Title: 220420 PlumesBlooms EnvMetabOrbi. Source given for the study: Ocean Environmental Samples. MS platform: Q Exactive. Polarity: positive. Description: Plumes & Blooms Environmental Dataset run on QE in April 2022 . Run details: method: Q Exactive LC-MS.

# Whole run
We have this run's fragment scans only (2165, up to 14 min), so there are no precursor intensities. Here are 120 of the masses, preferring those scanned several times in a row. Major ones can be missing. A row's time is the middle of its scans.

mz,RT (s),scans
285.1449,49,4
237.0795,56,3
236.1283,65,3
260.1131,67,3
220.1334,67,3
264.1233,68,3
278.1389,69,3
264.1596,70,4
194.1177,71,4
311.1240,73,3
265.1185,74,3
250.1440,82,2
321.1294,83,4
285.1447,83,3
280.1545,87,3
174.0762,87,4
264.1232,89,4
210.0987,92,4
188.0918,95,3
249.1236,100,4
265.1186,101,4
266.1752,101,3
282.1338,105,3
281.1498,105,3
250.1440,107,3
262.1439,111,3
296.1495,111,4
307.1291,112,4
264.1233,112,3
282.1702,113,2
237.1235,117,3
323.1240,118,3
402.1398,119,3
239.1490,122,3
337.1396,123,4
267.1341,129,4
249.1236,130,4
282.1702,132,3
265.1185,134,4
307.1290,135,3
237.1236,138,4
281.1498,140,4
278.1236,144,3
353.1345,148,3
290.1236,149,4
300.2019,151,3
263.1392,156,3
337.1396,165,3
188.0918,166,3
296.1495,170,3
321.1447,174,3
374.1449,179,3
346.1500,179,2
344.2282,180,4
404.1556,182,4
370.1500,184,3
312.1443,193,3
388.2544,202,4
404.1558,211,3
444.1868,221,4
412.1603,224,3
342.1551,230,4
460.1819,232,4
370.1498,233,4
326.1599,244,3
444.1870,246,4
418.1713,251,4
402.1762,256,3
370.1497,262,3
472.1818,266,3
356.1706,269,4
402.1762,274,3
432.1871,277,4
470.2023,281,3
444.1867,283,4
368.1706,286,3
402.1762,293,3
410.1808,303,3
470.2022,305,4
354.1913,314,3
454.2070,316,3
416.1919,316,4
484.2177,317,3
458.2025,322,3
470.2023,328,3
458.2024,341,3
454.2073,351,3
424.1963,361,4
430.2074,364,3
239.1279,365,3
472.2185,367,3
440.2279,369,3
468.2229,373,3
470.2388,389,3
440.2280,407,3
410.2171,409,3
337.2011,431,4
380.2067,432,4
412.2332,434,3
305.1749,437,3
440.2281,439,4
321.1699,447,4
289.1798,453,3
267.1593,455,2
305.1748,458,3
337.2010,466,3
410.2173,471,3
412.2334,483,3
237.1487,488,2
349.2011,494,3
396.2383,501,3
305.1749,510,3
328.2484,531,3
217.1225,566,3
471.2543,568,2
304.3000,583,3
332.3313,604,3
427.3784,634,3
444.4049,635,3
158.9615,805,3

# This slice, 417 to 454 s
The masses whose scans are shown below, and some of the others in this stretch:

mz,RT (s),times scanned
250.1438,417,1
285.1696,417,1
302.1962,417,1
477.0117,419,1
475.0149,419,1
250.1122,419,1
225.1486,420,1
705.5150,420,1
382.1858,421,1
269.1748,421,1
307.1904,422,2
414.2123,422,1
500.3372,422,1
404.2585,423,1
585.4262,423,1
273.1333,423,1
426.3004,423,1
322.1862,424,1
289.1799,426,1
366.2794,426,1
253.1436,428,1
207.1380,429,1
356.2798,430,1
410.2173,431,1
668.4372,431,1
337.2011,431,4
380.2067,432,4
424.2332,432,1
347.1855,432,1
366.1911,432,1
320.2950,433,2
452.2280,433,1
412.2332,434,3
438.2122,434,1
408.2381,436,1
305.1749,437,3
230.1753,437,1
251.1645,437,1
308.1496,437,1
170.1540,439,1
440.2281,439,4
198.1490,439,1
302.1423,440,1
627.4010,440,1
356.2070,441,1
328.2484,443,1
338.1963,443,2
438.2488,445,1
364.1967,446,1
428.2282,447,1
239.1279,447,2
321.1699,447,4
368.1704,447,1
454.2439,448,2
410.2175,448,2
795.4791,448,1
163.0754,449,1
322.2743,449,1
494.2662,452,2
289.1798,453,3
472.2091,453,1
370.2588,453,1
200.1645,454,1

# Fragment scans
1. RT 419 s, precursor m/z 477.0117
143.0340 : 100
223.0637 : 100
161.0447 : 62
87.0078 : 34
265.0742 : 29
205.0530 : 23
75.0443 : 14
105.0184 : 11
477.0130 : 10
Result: Fragments with one fitting formula: 161.0447 C6H9O5+, 143.0340 C6H7O4+, 105.0184 C3H5O4+, 87.0078 C3H3O3+, 75.0443 C3H7O2+. Ranked ion formulas (unconfirmed): C12H17N2O14S2+ 0.08. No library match.

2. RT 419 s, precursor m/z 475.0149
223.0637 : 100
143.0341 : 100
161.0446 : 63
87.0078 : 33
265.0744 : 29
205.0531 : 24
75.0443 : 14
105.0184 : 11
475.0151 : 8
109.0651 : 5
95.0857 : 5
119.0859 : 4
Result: Likely metal adduct ion. Confidence 0.73.

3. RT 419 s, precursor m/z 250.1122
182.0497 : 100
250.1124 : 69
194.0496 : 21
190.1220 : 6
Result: [M+H]+ of C11H15N5S, probably N-(3-methylbut-2-enyl)-2-methylsulfanyl-7H-purin-6-amine, CSc1nc(NCC=C(C)C)c2[nH]cnc2n1. Confidence 0.75. Likely class: Imidazopyrimidines.
Ranked candidates for C11H15N5S [M+H]+:
  N-(3-methylbut-2-enyl)-2-methylsulfanyl-7H-purin-6-amine, CSc1nc(NCC=C(C)C)c2[nH]cnc2n1, p=0.75
  not listed, p=0.25
Peak assignments:
  250.1124 precursor
  194.0496 C7H8N5S+ (C4H8 lost)
  182.0497 C6H8N5S+ (C5H8 lost)

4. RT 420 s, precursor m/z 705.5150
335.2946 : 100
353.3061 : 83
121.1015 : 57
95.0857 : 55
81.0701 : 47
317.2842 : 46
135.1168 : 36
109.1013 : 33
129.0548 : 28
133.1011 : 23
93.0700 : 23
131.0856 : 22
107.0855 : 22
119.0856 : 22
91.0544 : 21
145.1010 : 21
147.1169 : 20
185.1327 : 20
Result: Ranked ion formulas (unconfirmed): C38H73O11+ 0.83. Top candidate: [M+H]+ of C38H72O11. Assuming C38H73O11+: peaks explained: 353.3061 C22H41O3+, 335.2946 C22H39O2+, 317.2842 C22H37O+, 185.1327 C14H17+, 147.1169 C11H15+, 145.1010 C11H13+, 135.1168 C10H15+, 133.1011 C10H13+, 131.0856 C10H11+, 129.0548 C6H9O3+, 121.1015 C9H13+, 119.0856 C9H11+, 109.1013 C8H13+, 107.0855 C8H11+, 95.0857 C7H11+, 93.0700 C7H9+, 91.0544 C7H7+, 81.0701 C6H9+. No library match.

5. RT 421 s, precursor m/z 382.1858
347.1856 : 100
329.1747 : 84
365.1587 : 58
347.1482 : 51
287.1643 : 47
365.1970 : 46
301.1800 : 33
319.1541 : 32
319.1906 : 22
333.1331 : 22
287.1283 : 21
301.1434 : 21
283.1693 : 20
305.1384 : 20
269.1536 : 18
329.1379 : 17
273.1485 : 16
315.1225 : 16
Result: C19H28NO7+; most likely C19H24O7 as [M+NH4]+. No structure assigned. Confidence 0.94.
Peak assignments:
  333.1331 C18H21O6+
  329.1379 C19H21O5+ (2 H2O + NH3 lost)
  319.1541 C18H23O5+ (CH5NO2 lost)
  315.1225 C18H19O5+
  305.1384 C17H21O5+ (C2H7NO2 lost)
  301.1434 C18H21O4+
  287.1643 C18H23O3+ (CH5NO4 lost)
  287.1283 C17H19O4+
  273.1485 C17H21O3+ (C2H7NO4 lost)
  269.1536 C18H21O2+

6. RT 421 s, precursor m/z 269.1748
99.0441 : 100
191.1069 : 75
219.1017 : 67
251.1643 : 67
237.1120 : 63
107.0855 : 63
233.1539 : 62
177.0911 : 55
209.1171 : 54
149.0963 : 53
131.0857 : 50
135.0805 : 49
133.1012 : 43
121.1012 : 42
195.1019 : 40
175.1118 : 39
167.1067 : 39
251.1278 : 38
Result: C15H25O4+; most likely C15H24O4 as [M+H]+. No structure assigned. Confidence 0.78.
Peak assignments:
  251.1643 C15H23O3+ (H2O lost)
  233.1539 C15H21O2+ (2 H2O lost)
  209.1171 C12H17O3+ (C3H8O lost)
  195.1019 C11H15O3+ (C4H10O lost)
  191.1069 C12H15O2+
  175.1118 C12H15O+
  167.1067 C10H15O2+ (C5H10O2 lost)
  149.0963 C10H13O+ (C5H12O3 lost)
  135.0805 C9H11O+ (C6H14O3 lost)
  133.1012 C10H13+ (C5H12O4 lost)
  131.0857 C10H11+
  121.1012 C9H13+ (C6H12O4 lost)
  107.0855 C8H11+ (C7H14O4 lost)
  99.0441 C5H7O2+ (C10H18O2 lost)

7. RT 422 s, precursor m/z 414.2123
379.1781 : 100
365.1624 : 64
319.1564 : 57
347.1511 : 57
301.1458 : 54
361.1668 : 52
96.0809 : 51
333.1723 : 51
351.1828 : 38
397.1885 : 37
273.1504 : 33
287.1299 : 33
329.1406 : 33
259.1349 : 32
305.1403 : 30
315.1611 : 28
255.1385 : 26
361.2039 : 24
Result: The ion is C20H32NO8+. A better scan would help confirm this.

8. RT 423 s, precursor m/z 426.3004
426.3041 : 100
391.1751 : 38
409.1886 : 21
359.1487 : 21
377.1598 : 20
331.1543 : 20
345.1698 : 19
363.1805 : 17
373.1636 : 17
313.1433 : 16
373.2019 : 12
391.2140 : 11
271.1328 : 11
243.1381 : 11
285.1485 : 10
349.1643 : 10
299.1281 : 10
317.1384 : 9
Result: Formula: undetermined. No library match.

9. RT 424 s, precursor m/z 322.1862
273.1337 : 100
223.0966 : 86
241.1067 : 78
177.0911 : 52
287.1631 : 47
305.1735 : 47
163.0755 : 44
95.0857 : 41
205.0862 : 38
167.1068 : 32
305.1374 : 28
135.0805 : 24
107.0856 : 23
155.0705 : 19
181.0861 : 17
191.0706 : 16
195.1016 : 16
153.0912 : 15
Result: C14H28NO7+; most likely C14H24O7 as [M+NH4]+. No structure assigned. Confidence 0.98.
Peak assignments:
  273.1337 C13H21O6+
  241.1067 C12H17O5+
  223.0966 C12H15O4+
  205.0862 C12H13O3+
  195.1016 C11H15O3+
  191.0706 C11H11O3+
  177.0911 C11H13O2+
  167.1068 C10H15O2+
  163.0755 C10H11O2+
  155.0705 C8H11O3+
  153.0912 C9H13O2+
  135.0805 C9H11O+
  107.0856 C8H11+
  95.0857 C7H11+

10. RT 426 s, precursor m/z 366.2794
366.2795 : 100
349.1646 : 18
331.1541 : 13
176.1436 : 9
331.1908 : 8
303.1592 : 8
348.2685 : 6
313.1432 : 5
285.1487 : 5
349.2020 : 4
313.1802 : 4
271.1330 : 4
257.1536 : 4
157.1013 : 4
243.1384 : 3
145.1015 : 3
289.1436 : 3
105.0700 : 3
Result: Neutral losses: H2O to 348.2685. Fragments with one fitting formula: 157.1013 C12H13+, 145.1015 C11H13+, 105.0700 C8H9+. Formula: undetermined. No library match.

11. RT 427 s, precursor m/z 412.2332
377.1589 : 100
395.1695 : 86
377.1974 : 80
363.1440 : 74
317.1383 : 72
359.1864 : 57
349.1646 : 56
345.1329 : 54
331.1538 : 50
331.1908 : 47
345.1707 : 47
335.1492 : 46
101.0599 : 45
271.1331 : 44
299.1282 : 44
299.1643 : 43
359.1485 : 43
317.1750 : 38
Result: C21H34NO7+; most likely C21H30O7 as [M+NH4]+. No structure assigned. Confidence 0.96.
Peak assignments:
  359.1864 C21H27O5+ (2 H2O + NH3 lost)
  349.1646 C19H25O6+
  345.1707 C20H25O5+
  335.1492 C18H23O6+
  331.1908 C20H27O4+
  331.1538 C19H23O5+
  317.1750 C19H25O4+
  317.1383 C18H21O5+
  299.1643 C19H23O3+
  299.1282 C18H19O4+
  101.0599 C5H9O2+

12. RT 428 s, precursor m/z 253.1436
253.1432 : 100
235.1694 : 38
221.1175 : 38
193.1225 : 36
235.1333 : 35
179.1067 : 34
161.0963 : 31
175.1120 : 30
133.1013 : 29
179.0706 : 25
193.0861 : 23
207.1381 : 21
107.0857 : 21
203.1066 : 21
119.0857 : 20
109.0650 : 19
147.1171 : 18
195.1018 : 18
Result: The ion is C14H21O4+. Confidence 1.00.
Peak assignments:
  253.1432 precursor
  235.1333 C14H19O3+ (H2O lost)
  221.1175 C13H17O3+ (CH4O lost)
  207.1381 C13H19O2+ (CH2O2 lost)
  203.1066 C13H15O2+
  195.1018 C11H15O3+ (C3H6O lost)
  193.1225 C12H17O2+ (C2H4O2 lost)
  193.0861 C11H13O3+ (C3H8O lost)
  179.1067 C11H15O2+ (C3H6O2 lost)
  179.0706 C10H11O3+ (C4H10O lost)
  175.1120 C12H15O+ (C2H6O3 lost)
  161.0963 C11H13O+ (C3H8O3 lost)
  147.1171 C11H15+ (C3H6O4 lost)
  133.1013 C10H13+ (C4H8O4 lost)
  119.0857 C9H11+ (C5H10O4 lost)
  109.0650 C7H9O+ (C7H12O3 lost)
  107.0857 C8H11+ (C6H10O4 lost)

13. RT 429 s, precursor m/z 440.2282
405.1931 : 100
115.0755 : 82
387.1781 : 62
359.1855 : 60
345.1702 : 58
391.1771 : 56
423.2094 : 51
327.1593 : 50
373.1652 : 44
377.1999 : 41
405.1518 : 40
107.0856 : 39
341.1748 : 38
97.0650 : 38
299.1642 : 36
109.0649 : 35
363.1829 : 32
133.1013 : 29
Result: C22H34NO8+; most likely C22H30O8 as [M+NH4]+. No structure assigned. Confidence 0.96.
Peak assignments:
  373.1652 C21H25O6+
  359.1855 C21H27O5+
  345.1702 C20H25O5+
  341.1748 C21H25O4+
  327.1593 C20H23O4+
  299.1642 C19H23O3+
  133.1013 C10H13+
  115.0755 C6H11O2+
  109.0649 C7H9O+
  107.0856 C8H11+
  97.0650 C6H9O+

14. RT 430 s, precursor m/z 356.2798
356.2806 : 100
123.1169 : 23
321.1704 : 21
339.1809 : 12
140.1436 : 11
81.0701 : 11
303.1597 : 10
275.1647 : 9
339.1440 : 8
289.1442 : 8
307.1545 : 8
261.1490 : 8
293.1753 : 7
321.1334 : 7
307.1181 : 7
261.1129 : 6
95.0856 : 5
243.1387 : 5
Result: The ion is C20H38NO4+. Another ion of the same compound would help confirm this.

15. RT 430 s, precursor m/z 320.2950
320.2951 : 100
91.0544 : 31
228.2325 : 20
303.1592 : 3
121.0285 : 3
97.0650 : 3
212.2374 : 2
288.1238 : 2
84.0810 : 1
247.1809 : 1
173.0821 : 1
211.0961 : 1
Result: Best ion formula, uncertain: C21H38NO+. The call may need more than this one scan. Confidence 0.56.
Peak assignments:
  320.2951 precursor
  228.2325 C14H30NO+ (C7H8 lost)
  212.2374 C14H30N+ (C7H8O lost)
  97.0650 C6H9O+
  91.0544 C7H7+
  84.0810 C5H10N+

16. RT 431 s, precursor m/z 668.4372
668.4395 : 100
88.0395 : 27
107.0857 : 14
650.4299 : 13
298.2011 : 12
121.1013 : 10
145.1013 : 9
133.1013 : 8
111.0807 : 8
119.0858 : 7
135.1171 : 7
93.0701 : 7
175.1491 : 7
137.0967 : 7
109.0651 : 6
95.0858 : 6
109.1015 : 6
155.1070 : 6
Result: The ion is C36H62NO10+. Confidence 0.99.
Peak assignments:
  668.4395 precursor
  298.2011 C16H28NO4+
  175.1491 C13H19+
  155.1070 C9H15O2+
  145.1013 C11H13+
  137.0967 C9H13O+
  135.1171 C10H15+
  133.1013 C10H13+
  121.1013 C9H13+
  119.0858 C9H11+
  111.0807 C7H11O+
  109.1015 C8H13+
  109.0651 C7H9O+
  107.0857 C8H11+
  95.0858 C7H11+
  93.0701 C7H9+
  88.0395 C3H6NO2+

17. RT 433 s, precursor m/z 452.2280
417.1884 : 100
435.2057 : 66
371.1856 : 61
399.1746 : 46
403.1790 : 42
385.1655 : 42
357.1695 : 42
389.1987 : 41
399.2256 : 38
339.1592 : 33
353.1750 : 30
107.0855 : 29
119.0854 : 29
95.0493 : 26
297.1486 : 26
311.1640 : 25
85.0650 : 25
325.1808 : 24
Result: The ion is C23H34NO8+. Confidence 1.00.
Peak assignments:
  399.2256 C20H33NO7+•
  385.1655 C22H25O6+
  371.1856 C22H27O5+
  357.1695 C21H25O5+
  353.1750 C22H25O4+
  339.1592 C21H23O4+
  325.1808 C21H25O3+
  311.1640 C20H23O3+
  119.0854 C9H11+
  107.0855 C8H11+
  95.0493 C6H7O+
  85.0650 C5H9O+

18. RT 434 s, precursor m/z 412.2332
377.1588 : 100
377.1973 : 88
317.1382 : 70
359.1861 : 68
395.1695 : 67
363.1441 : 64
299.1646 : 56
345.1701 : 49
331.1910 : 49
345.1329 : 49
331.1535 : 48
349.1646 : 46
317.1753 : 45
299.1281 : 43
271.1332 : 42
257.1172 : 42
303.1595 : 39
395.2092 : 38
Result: C21H34NO7+; most likely C21H30O7 as [M+NH4]+. No structure assigned. Confidence 0.96.
Peak assignments:
  377.1973 C21H29O6+ (H2O + NH3 lost)
  359.1861 C21H27O5+ (2 H2O + NH3 lost)
  349.1646 C19H25O6+
  345.1701 C20H25O5+
  331.1910 C20H27O4+
  331.1535 C19H23O5+
  317.1753 C19H25O4+
  317.1382 C18H21O5+
  303.1595 C18H23O4+
  299.1646 C19H23O3+
  299.1281 C18H19O4+

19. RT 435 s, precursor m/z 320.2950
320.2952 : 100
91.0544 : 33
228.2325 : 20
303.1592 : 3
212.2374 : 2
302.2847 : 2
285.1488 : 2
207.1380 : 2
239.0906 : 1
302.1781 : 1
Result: Ranked ion formulas (unconfirmed): C21H38NO+ 0.91. Top candidate: [M+H]+ of C21H37NO. Assuming C21H38NO+: fragments: 302.2847 C21H36N+, 228.2325 C14H30NO+, 212.2374 C14H30N+, 91.0544 C7H7+. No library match.

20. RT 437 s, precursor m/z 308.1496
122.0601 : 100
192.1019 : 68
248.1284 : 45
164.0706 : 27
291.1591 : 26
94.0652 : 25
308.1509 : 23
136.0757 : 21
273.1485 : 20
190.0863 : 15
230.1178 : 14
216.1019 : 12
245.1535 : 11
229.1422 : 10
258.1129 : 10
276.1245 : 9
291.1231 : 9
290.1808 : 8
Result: The ion is C16H22NO5+. Confidence 1.00.
Peak assignments:
  308.1509 precursor
  291.1231 C16H19O5+ (NH3 lost)
  258.1129 C15H16NO3+
  248.1284 C14H18NO3+ (C2H4O2 lost)
  230.1178 C14H16NO2+ (C2H6O3 lost)
  216.1019 C13H14NO2+ (C3H8O3 lost)
  192.1019 C11H14NO2+ (C5H8O3 lost)
  190.0863 C11H12NO2+ (C5H10O3 lost)
  164.0706 C9H10NO2+ (C7H12O3 lost)
  136.0757 C8H10NO+ (C8H12O4 lost)
  122.0601 C7H8NO+ (C9H14O4 lost)
  94.0652 C6H8N+

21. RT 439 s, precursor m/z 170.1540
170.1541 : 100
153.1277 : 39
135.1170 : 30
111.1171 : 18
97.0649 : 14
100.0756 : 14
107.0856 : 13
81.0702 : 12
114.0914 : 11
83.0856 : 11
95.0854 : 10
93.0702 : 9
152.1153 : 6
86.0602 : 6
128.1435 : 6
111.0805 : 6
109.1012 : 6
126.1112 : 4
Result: The ion is C10H20NO+. Confidence 1.00.
Peak assignments:
  170.1541 precursor
  153.1277 C10H17O+ (NH3 lost)
  135.1170 C10H15+ (H2O + NH3 lost)
  128.1435 C8H18N+ (C2H2O lost)
  114.0914 C6H12NO+ (C4H8 lost)
  111.1171 C8H15+ (C2H5NO lost)
  111.0805 C7H11O+ (C3H9N lost)
  109.1012 C8H13+ (C2H7NO lost)
  107.0856 C8H11+
  100.0756 C5H10NO+ (C5H10 lost)
  97.0649 C6H9O+ (C4H11N lost)
  95.0854 C7H11+ (C3H9NO lost)
  93.0702 C7H9+
  86.0602 C4H8NO+ (C6H12 lost)
  83.0856 C6H11+ (C4H9NO lost)
  81.0702 C6H9+ (C4H11NO lost)

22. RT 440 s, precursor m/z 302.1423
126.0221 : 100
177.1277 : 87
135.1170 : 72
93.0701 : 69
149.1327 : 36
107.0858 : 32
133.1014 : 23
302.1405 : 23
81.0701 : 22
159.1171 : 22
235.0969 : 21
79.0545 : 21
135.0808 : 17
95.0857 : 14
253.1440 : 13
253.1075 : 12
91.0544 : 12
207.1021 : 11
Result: The ion is C14H24NO4S+. Confidence 0.99.
Peak assignments:
  302.1405 precursor
  253.1440 C14H21O4+ (H3NS lost)
  207.1021 C12H15O3+
  177.1277 C12H17O+ (C2H7NO3S lost)
  159.1171 C12H15+
  149.1327 C11H17+ (C3H7NO4S lost)
  135.1170 C10H15+ (C4H9NO4S lost)
  135.0808 C9H11O+ (C5H13NO3S lost)
  133.1014 C10H13+ (C4H11NO4S lost)
  126.0221 C2H8NO3S+ (C12H16O lost)
  107.0858 C8H11+ (C6H13NO4S lost)
  95.0857 C7H11+
  93.0701 C7H9+
  91.0544 C7H7+
  81.0701 C6H9+
  79.0545 C6H7+

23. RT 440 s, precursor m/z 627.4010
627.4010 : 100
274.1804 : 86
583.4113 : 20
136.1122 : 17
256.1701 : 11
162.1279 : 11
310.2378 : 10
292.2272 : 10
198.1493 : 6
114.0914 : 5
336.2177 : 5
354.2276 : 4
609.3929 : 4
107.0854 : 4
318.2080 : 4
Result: C36H55N2O7+; most likely C36H54N2O7 as [M+H]+. No structure assigned. Confidence 0.87.
Peak assignments:
  627.4010 precursor
  583.4113 C35H55N2O5+ (CO2 lost)
  354.2276 C19H32NO5+
  336.2177 C19H30NO4+
  310.2378 C18H32NO3+
  292.2272 C18H30NO2+
  274.1804 C17H24NO2+
  256.1701 C17H22NO+
  198.1493 C11H20NO2+
  162.1279 C11H16N+
  136.1122 C9H14N+
  114.0914 C6H12NO+
  107.0854 C8H11+

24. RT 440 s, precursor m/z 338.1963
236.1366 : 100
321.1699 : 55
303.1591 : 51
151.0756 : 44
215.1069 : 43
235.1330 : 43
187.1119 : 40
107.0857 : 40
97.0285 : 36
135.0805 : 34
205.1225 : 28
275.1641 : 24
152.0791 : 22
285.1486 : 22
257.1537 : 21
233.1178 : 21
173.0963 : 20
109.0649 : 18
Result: Neutral losses: NH3 to 321.1699, H2O + NH3 to 303.1591. Fragments with one fitting formula: 151.0756 C9H11O2+, 135.0805 C9H11O+, 109.0649 C7H9O+, 107.0857 C8H11+, 97.0285 C5H5O2+. Formula: undetermined. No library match.

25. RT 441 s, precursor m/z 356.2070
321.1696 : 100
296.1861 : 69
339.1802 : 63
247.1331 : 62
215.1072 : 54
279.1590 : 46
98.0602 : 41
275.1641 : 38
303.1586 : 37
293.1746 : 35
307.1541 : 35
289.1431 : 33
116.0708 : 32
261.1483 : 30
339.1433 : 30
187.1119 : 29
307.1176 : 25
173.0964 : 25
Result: The ion is C18H30NO6+. Confidence 0.98.
Peak assignments:
  339.1802 C18H27O6+ (NH3 lost)
  321.1696 C18H25O5+ (H2O + NH3 lost)
  307.1541 C17H23O5+
  303.1586 C18H23O4+ (2 H2O + NH3 lost)
  296.1861 C16H26NO4+ (C2H4O2 lost)
  293.1746 C17H25O4+ (CH5NO2 lost)
  289.1431 C17H21O4+
  279.1590 C16H23O4+ (C2H7NO2 lost)
  275.1641 C17H23O3+
  261.1483 C16H21O3+
  247.1331 C15H19O3+
  187.1119 C13H15O+
  173.0964 C12H13O+
  116.0708 C5H10NO2+
  98.0602 C5H8NO+

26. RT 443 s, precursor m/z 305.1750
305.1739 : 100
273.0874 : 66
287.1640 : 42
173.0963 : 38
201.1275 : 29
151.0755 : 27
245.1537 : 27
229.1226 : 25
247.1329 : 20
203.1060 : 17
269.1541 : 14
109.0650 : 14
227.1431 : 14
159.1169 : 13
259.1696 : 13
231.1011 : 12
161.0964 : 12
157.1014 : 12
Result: The ion is C18H25O4+. Confidence 1.00.
Peak assignments:
  305.1739 precursor
  287.1640 C18H23O3+ (H2O lost)
  269.1541 C18H21O2+ (2 H2O lost)
  259.1696 C17H23O2+ (CH2O2 lost)
  247.1329 C15H19O3+ (C3H6O lost)
  245.1537 C16H21O2+ (C2H4O2 lost)
  231.1011 C14H15O3+ (C4H10O lost)
  229.1226 C15H17O2+ (C3H8O2 lost)
  227.1431 C16H19O+ (C2H6O3 lost)
  203.1060 C13H15O2+ (C5H10O2 lost)
  201.1275 C14H17O+ (C4H8O3 lost)
  173.0963 C12H13O+ (C6H12O3 lost)
  161.0964 C11H13O+ (C7H12O3 lost)
  159.1169 C12H15+ (C6H10O4 lost)
  157.1014 C12H13+ (C6H12O4 lost)
  151.0755 C9H11O2+ (C9H14O2 lost)
  109.0650 C7H9O+ (C11H16O3 lost)

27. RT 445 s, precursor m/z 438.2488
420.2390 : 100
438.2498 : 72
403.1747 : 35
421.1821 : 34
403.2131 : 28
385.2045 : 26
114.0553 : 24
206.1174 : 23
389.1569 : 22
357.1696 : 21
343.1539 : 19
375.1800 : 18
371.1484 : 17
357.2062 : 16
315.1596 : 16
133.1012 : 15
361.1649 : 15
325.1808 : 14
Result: The ion is C23H36NO7+. Confidence 0.96.
Peak assignments:
  438.2498 precursor
  420.2390 C23H34NO6+ (H2O lost)
  403.2131 C23H31O6+ (H2O + NH3 lost)
  375.1800 C21H27O6+
  361.1649 C20H25O6+
  357.2062 C22H29O4+
  357.1696 C21H25O5+
  343.1539 C20H23O5+
  325.1808 C21H25O3+
  206.1174 C12H16NO2+
  133.1012 C10H13+

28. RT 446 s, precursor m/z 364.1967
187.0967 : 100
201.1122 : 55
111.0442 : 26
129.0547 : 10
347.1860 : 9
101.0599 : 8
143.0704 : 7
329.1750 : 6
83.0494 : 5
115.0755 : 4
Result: C16H30NO8+; most likely C16H26O8 as [M+NH4]+. No structure assigned. Confidence 0.98. Likely class: Carboxylic acids and derivatives.
Peak assignments:
  201.1122 C10H17O4+ (C6H13NO4 lost)
  187.0967 C9H15O4+ (C7H15NO4 lost)
  143.0704 C7H11O3+
  129.0547 C6H9O3+
  115.0755 C6H11O2+
  111.0442 C6H7O2+
  101.0599 C5H9O2+
  83.0494 C5H7O+

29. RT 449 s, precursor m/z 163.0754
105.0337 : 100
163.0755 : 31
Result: The ion is C10H11O2+. Confidence 1.00.
Peak assignments:
  163.0755 precursor
  105.0337 C7H5O+ (C3H6O lost)

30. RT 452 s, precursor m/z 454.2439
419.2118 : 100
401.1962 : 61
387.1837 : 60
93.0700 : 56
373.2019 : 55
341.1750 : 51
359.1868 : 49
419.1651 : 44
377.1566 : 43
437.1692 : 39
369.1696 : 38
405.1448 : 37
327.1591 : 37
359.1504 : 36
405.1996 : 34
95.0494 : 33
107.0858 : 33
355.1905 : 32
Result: C23H36NO8+; most likely C23H32O8 as [M+NH4]+. No structure assigned. Confidence 0.96.
Peak assignments:
  401.1962 C23H29O6+ (2 H2O + NH3 lost)
  373.2019 C22H29O5+
  369.1696 C22H25O5+
  359.1504 C20H23O6+
  355.1905 C22H27O4+
  341.1750 C21H25O4+
  327.1591 C20H23O4+
  107.0858 C8H11+
  95.0494 C6H7O+
  93.0700 C7H9+

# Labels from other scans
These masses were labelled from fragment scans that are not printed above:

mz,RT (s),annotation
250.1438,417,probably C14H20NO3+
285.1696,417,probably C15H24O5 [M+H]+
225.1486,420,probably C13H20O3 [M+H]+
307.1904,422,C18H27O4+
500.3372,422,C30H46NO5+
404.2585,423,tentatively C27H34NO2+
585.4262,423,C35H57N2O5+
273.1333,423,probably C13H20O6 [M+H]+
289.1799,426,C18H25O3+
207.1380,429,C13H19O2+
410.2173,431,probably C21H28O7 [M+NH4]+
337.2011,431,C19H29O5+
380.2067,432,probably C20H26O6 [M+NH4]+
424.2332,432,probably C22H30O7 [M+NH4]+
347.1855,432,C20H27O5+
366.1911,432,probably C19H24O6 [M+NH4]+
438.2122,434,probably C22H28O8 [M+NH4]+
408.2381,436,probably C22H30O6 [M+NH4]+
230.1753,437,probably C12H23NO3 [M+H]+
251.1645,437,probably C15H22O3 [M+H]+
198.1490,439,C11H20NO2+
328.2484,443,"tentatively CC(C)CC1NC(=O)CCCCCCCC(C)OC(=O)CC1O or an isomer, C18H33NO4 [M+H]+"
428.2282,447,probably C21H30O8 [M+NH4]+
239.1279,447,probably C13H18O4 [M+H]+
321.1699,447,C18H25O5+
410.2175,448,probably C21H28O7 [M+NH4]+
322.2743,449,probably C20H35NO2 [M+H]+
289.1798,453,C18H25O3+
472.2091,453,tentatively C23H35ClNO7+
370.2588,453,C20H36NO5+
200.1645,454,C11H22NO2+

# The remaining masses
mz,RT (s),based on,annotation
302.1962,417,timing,probably [M+NH4]+ of the molecule that gives 285.1696 (C15H24O5)
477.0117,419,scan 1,unassigned
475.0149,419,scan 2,probably a metal adduct ion
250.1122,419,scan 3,"likely N-(3-methylbut-2-enyl)-2-methylsulfanyl-7H-purin-6-amine, C11H15N5S [M+H]+"
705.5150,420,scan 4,unassigned
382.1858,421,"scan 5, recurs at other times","probably C19H24O7 [M+NH4]+ (perhaps background, or a peak's tail)"
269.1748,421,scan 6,probably C15H24O4 [M+H]+
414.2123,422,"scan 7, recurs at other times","probably C20H32NO8+ (perhaps background, or a peak's tail)"
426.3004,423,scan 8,unassigned
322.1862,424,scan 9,probably C14H24O7 [M+NH4]+
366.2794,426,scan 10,unassigned
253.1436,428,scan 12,C14H21O4+
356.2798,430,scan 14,probably C20H38NO4+
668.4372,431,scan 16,C36H62NO10+
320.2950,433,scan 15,tentatively C21H38NO+
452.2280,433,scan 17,C23H34NO8+
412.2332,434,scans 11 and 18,probably C21H30O7 [M+NH4]+
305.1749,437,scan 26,C18H25O4+
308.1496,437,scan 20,C16H22NO5+
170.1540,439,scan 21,C10H20NO+
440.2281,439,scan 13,probably C22H30O8 [M+NH4]+
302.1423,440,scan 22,C14H24NO4S+
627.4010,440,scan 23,probably C36H54N2O7 [M+H]+
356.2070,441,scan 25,C18H30NO6+
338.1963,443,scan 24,unassigned
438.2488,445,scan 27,C23H36NO7+
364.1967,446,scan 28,probably C16H26O8 [M+NH4]+
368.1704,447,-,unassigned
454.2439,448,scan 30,probably C23H32O8 [M+NH4]+
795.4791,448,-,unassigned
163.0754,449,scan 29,C10H11O2+
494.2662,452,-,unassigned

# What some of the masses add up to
- At 417 s, 2 masses probably come from one molecule, C15H24O5: 285.1696 [M+H]+ and 302.1962 [M+NH4]+.